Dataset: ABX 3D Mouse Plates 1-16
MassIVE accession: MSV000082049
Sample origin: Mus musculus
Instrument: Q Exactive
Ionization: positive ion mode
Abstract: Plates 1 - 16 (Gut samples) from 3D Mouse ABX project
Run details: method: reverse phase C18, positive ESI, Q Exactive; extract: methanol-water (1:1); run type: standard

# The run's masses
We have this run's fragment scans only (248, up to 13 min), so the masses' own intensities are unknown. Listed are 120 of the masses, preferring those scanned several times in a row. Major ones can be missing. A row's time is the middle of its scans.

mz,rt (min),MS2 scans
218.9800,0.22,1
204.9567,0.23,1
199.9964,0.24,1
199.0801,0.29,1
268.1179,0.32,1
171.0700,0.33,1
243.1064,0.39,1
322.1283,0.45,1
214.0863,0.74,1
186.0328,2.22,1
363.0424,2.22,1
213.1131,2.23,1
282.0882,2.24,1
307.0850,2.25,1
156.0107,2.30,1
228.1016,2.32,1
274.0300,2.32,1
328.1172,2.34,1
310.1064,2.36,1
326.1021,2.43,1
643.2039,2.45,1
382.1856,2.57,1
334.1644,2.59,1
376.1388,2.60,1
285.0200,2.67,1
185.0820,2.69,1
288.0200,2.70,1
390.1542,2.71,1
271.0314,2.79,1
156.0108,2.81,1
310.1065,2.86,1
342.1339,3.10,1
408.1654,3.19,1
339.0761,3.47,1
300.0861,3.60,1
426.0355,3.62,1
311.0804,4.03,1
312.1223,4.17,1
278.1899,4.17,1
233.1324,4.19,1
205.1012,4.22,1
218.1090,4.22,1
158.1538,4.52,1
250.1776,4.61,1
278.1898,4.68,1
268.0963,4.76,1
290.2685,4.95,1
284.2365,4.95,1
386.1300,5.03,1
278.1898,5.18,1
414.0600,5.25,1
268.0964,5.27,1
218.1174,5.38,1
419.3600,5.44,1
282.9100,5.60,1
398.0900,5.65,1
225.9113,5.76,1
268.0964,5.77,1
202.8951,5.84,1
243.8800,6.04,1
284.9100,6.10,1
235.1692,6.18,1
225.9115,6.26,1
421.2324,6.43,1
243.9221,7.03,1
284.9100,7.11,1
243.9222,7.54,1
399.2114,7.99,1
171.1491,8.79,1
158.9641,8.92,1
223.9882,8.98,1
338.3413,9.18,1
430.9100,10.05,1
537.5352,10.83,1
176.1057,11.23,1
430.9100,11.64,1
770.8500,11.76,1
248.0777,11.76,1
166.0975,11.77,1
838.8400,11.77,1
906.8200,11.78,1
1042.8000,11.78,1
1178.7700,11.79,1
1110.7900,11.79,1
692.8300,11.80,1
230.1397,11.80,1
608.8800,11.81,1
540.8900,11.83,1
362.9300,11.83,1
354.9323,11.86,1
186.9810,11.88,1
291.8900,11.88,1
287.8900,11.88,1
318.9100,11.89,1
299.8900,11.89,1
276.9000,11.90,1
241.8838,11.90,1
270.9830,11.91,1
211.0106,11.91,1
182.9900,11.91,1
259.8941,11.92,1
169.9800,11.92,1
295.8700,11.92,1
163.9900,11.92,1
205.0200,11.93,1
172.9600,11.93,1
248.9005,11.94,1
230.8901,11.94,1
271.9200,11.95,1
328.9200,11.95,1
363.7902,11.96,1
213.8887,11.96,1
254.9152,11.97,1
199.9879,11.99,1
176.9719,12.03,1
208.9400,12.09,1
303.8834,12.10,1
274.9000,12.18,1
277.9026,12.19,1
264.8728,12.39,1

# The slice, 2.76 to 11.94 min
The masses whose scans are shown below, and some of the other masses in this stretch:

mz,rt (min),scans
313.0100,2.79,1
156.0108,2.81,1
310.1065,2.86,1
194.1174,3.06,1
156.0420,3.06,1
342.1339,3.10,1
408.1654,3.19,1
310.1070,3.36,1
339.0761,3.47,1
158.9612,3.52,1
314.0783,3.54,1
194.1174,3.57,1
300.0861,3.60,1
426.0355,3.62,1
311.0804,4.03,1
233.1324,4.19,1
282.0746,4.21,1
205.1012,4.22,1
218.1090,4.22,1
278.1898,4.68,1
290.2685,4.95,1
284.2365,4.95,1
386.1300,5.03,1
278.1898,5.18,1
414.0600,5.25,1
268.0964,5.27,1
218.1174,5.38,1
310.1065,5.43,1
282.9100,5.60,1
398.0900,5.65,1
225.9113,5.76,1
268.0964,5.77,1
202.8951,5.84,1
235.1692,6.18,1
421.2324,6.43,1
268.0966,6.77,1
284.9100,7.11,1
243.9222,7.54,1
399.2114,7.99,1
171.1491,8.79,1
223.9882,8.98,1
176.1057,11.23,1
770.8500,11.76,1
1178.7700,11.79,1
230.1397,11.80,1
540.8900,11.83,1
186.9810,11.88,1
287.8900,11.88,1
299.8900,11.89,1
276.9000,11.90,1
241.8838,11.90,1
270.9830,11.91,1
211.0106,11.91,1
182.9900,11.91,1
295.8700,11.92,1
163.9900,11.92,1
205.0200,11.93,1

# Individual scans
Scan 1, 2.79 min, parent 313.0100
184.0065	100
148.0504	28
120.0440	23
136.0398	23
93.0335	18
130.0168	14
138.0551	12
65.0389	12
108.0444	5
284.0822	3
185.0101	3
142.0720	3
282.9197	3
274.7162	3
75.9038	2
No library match. No formula scored well.

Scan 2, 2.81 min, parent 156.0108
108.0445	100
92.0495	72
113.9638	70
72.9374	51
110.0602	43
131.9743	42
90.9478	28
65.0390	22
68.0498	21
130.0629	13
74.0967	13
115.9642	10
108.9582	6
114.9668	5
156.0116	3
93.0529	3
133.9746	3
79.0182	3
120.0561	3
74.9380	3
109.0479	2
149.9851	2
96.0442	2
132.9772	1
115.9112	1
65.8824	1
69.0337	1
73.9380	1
C6H6NO2S+; most likely C6H5NO2S as [M+H]+. No structure assigned.
Peak formulas, by exact mass:
156.0116 C6H6NO2S+ precursor
113.9638 C3NO2S+ (loss of C3H6)
108.0445 C6H6NO+ (loss of OS)
92.0495 C6H6N+ (loss of O2S)
68.0498 C4H6N+ (loss of C2O2S)
65.0390 C5H5+ (loss of CHNO2S)

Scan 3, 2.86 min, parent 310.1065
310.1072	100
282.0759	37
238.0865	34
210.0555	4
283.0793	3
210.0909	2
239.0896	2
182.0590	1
Ion formula probably C18H16NO4+.
Peak formulas, by exact mass:
310.1072 C18H16NO4+ precursor
282.0759 C16H12NO4+ (loss of C2H4)
238.0865 C15H12NO2+ (loss of C3H4O2)
210.0909 C14H12NO+ (loss of C4H4O3)
210.0555 C13H8NO2+ (loss of C5H8O2)

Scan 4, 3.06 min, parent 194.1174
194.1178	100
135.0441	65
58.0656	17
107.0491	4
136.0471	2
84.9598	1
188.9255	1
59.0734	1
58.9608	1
[M]+ of C11H16NO2; best candidate, uncertain: (4-carboxyphenyl)methyl-trimethylazanium, C[N+](C)(C)Cc1ccc(C(=O)O)cc1.
Peak formulas, by exact mass:
194.1178 C11H16NO2+ precursor
135.0441 C8H7O2+ (loss of C3H9N)
107.0491 C7H7O+ (loss of C4H9NO)
58.0656 C3H8N+ (loss of C8H8O2)
Possible structures for C11H16NO2 [M]+ (probability):
(4-carboxyphenyl)methyl-trimethylazanium, C[N+](C)(C)Cc1ccc(C(=O)O)cc1: 58%
(3-carboxyphenyl)methyl-trimethylazanium, C[N+](C)(C)Cc1cccc(C(=O)O)c1: 6%
not listed: 36%

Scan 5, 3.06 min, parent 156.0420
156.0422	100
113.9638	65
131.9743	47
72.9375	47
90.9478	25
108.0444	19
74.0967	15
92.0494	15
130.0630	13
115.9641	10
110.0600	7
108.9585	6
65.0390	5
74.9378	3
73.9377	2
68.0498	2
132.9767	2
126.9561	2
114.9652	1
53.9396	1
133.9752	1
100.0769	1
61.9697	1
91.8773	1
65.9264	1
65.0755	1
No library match. No formula scored well.

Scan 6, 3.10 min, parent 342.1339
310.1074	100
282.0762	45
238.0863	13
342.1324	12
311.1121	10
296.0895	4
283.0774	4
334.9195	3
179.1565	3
Ion formula probably C19H20NO5+.
Peak formulas, by exact mass:
342.1324 C19H20NO5+ precursor
310.1074 C18H16NO4+ (loss of CH4O)
282.0762 C16H12NO4+ (loss of C3H8O)
238.0863 C15H12NO2+ (loss of C4H8O3)

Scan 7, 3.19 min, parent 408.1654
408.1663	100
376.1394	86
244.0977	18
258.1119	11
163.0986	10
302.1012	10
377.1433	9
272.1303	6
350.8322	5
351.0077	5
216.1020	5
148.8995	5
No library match. Ranked ion formulas (unconfirmed): C20H26NO8+, score 0.75. Under C20H26NO8+: assigned ions: 376.1394 C19H22NO7+, 302.1012 C16H16NO5+, 258.1119 C15H16NO3+, 244.0977 C14H14NO3+, 216.1020 C13H14NO2+. Neutral losses: CH4O to 376.1394.

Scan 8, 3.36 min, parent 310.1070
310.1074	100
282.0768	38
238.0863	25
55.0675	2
C18H16NO4+; most likely C18H15NO4 as [M+H]+. No structure assigned.
Peak formulas, by exact mass:
310.1074 C18H16NO4+ precursor
282.0768 C16H12NO4+ (loss of C2H4)
238.0863 C15H12NO2+ (loss of C3H4O2)
Possible structures for C18H15NO4 [M+H]+ (probability):
ethyl 4-(1,3-dioxo-4H-isoquinolin-2-yl)benzoate, CCOC(=O)c1ccc(N2C(=O)Cc3ccccc3C2=O)cc1: 22%
not listed: 78%

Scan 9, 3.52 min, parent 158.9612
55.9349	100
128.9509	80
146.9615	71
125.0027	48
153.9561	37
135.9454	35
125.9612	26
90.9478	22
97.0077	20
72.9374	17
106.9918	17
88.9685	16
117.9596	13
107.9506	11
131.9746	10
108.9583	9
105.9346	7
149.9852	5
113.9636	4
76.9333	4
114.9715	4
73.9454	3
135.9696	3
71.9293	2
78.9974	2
Reads as inorganic or metal-containing ion.

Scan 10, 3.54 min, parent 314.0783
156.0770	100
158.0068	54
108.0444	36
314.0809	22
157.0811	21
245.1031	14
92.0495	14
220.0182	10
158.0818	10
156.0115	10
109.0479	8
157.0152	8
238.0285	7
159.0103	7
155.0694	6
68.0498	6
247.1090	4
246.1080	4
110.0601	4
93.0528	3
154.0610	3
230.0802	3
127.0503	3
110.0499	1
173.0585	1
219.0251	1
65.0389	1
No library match. No formula scored well.

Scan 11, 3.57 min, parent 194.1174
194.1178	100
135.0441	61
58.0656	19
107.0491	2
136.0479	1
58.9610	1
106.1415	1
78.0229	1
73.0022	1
[M]+ of C11H16NO2; best candidate, uncertain: (4-carboxyphenyl)methyl-trimethylazanium, C[N+](C)(C)Cc1ccc(C(=O)O)cc1.
Peak formulas, by exact mass:
194.1178 C11H16NO2+ precursor
135.0441 C8H7O2+ (loss of C3H9N)
58.0656 C3H8N+ (loss of C8H8O2)
Possible structures for C11H16NO2 [M]+ (probability):
(4-carboxyphenyl)methyl-trimethylazanium, C[N+](C)(C)Cc1ccc(C(=O)O)cc1: 58%
(3-carboxyphenyl)methyl-trimethylazanium, C[N+](C)(C)Cc1cccc(C(=O)O)c1: 6%
not listed: 36%

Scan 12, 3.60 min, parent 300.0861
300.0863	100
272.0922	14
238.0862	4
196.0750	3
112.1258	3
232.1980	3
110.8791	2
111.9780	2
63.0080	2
Ion formula probably C16H14NO5+. A better scan would help confirm this.
Peak formulas, by exact mass:
300.0863 C16H14NO5+ precursor
272.0922 C15H14NO4+ (loss of CO)
238.0862 C15H12NO2+ (loss of CH2O3)
196.0750 C13H10NO+ (loss of C3H4O4)
63.0080 CH3O3+

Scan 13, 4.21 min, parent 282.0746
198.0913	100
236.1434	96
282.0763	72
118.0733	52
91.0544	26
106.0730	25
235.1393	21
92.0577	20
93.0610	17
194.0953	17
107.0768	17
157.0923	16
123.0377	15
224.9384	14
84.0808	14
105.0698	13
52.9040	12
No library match. No formula scored well.

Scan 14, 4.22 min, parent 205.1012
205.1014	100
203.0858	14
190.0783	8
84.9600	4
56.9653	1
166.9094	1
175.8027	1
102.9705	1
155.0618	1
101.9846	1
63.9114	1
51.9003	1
Ion formula probably C16H13+.

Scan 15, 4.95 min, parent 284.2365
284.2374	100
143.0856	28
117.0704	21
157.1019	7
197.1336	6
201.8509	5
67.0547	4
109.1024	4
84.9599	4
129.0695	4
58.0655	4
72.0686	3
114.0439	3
C20H30N+; most likely C20H29N as [M+H]+. No structure assigned.
Peak formulas, by exact mass:
284.2374 C20H30N+ precursor
197.1336 C15H17+ (loss of C5H13N)
157.1019 C12H13+ (loss of C8H17N)
143.0856 C11H11+ (loss of C9H19N)
129.0695 C10H9+ (loss of C10H21N)
117.0704 C9H9+ (loss of C11H21N)
67.0547 C5H7+
58.0655 C3H8N+
Possible structures for C20H29N [M+H]+ (probability):
CN(C)CCC=C1c2ccccc2CCC2CCCCC12: 28%
not listed: 72%

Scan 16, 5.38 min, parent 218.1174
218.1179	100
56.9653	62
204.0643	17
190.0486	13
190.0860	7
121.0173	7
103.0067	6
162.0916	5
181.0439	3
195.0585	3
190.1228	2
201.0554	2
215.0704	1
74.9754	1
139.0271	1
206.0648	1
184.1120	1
Ion formula probably C13H16NO2+. This spectrum alone may not be enough to confirm it.

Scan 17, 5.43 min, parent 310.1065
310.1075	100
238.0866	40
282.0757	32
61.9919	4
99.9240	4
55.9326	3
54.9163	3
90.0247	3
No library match. Ranked ion formulas (unconfirmed): C18H16NO4+, score 0.48. Neutral losses: C2H4 to 282.0757.

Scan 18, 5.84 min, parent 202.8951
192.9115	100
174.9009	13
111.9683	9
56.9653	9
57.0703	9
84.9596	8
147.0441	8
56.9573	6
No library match. No formula scored well. Neutral losses: CO to 174.9009.

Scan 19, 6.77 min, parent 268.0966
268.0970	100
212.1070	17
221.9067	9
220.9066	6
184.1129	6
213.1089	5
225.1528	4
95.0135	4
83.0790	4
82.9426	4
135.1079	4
Ion formula probably C16H14NO3+. A better scan would help confirm this.

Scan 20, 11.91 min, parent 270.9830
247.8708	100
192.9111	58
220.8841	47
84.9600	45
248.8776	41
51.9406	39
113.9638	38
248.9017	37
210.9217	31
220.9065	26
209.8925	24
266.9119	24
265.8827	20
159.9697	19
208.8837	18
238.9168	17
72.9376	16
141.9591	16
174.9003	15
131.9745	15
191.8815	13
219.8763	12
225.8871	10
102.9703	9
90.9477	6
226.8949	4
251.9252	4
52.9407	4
Reads as inorganic or metal-containing ion.

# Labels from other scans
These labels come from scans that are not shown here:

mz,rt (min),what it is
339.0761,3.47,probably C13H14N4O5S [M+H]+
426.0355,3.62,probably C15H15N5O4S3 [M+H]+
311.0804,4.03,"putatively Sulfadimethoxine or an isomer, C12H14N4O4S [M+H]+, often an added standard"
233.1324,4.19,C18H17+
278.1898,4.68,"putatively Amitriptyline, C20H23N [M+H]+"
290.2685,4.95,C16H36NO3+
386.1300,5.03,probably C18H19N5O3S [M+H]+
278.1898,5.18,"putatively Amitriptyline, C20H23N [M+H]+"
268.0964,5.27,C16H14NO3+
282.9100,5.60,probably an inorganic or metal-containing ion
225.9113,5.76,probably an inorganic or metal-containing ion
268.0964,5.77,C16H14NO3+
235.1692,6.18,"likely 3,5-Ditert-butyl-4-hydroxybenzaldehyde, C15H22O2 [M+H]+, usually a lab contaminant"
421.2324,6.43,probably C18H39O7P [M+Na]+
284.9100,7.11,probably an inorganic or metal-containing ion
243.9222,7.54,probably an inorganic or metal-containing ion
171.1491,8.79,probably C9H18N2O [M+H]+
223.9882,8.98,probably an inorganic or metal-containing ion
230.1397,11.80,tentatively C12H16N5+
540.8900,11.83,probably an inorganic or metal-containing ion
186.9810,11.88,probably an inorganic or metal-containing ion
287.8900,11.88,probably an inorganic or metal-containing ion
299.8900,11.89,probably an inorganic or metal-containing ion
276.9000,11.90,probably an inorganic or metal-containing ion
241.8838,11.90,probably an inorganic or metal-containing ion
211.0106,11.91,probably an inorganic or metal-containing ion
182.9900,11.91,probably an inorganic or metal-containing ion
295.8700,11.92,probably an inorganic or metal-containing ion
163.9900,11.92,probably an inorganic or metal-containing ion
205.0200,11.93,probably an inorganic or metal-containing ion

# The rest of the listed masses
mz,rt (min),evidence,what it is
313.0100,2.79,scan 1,unknown
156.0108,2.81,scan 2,probably C6H5NO2S [M+H]+
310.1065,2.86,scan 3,tentatively C18H16NO4+
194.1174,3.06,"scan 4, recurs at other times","tentatively (4-carboxyphenyl)methyl-trimethylazanium, C11H16NO2 [M]+, usually a lab contaminant (perhaps background, or a peak's tail)"
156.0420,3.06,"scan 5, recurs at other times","unknown (perhaps background, or a peak's tail)"
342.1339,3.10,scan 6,tentatively C19H20NO5+
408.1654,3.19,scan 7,unknown
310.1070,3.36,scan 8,probably C18H15NO4 [M+H]+
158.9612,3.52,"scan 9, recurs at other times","probably an inorganic or metal-containing ion (perhaps background, or a peak's tail)"
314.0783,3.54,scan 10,unknown
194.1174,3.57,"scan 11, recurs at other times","tentatively (4-carboxyphenyl)methyl-trimethylazanium, C11H16NO2 [M]+, usually a lab contaminant (perhaps background, or a peak's tail)"
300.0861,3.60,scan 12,tentatively C16H14NO5+
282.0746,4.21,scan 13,unknown
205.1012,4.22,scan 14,tentatively C16H13+
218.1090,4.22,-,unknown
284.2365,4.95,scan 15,probably C20H29N [M+H]+
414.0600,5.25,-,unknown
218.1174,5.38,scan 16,tentatively C13H16NO2+
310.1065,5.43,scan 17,unknown
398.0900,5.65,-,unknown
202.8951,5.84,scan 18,unknown
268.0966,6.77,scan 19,tentatively C16H14NO3+
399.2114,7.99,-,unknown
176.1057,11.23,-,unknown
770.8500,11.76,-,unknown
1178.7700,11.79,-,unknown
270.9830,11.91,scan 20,probably an inorganic or metal-containing ion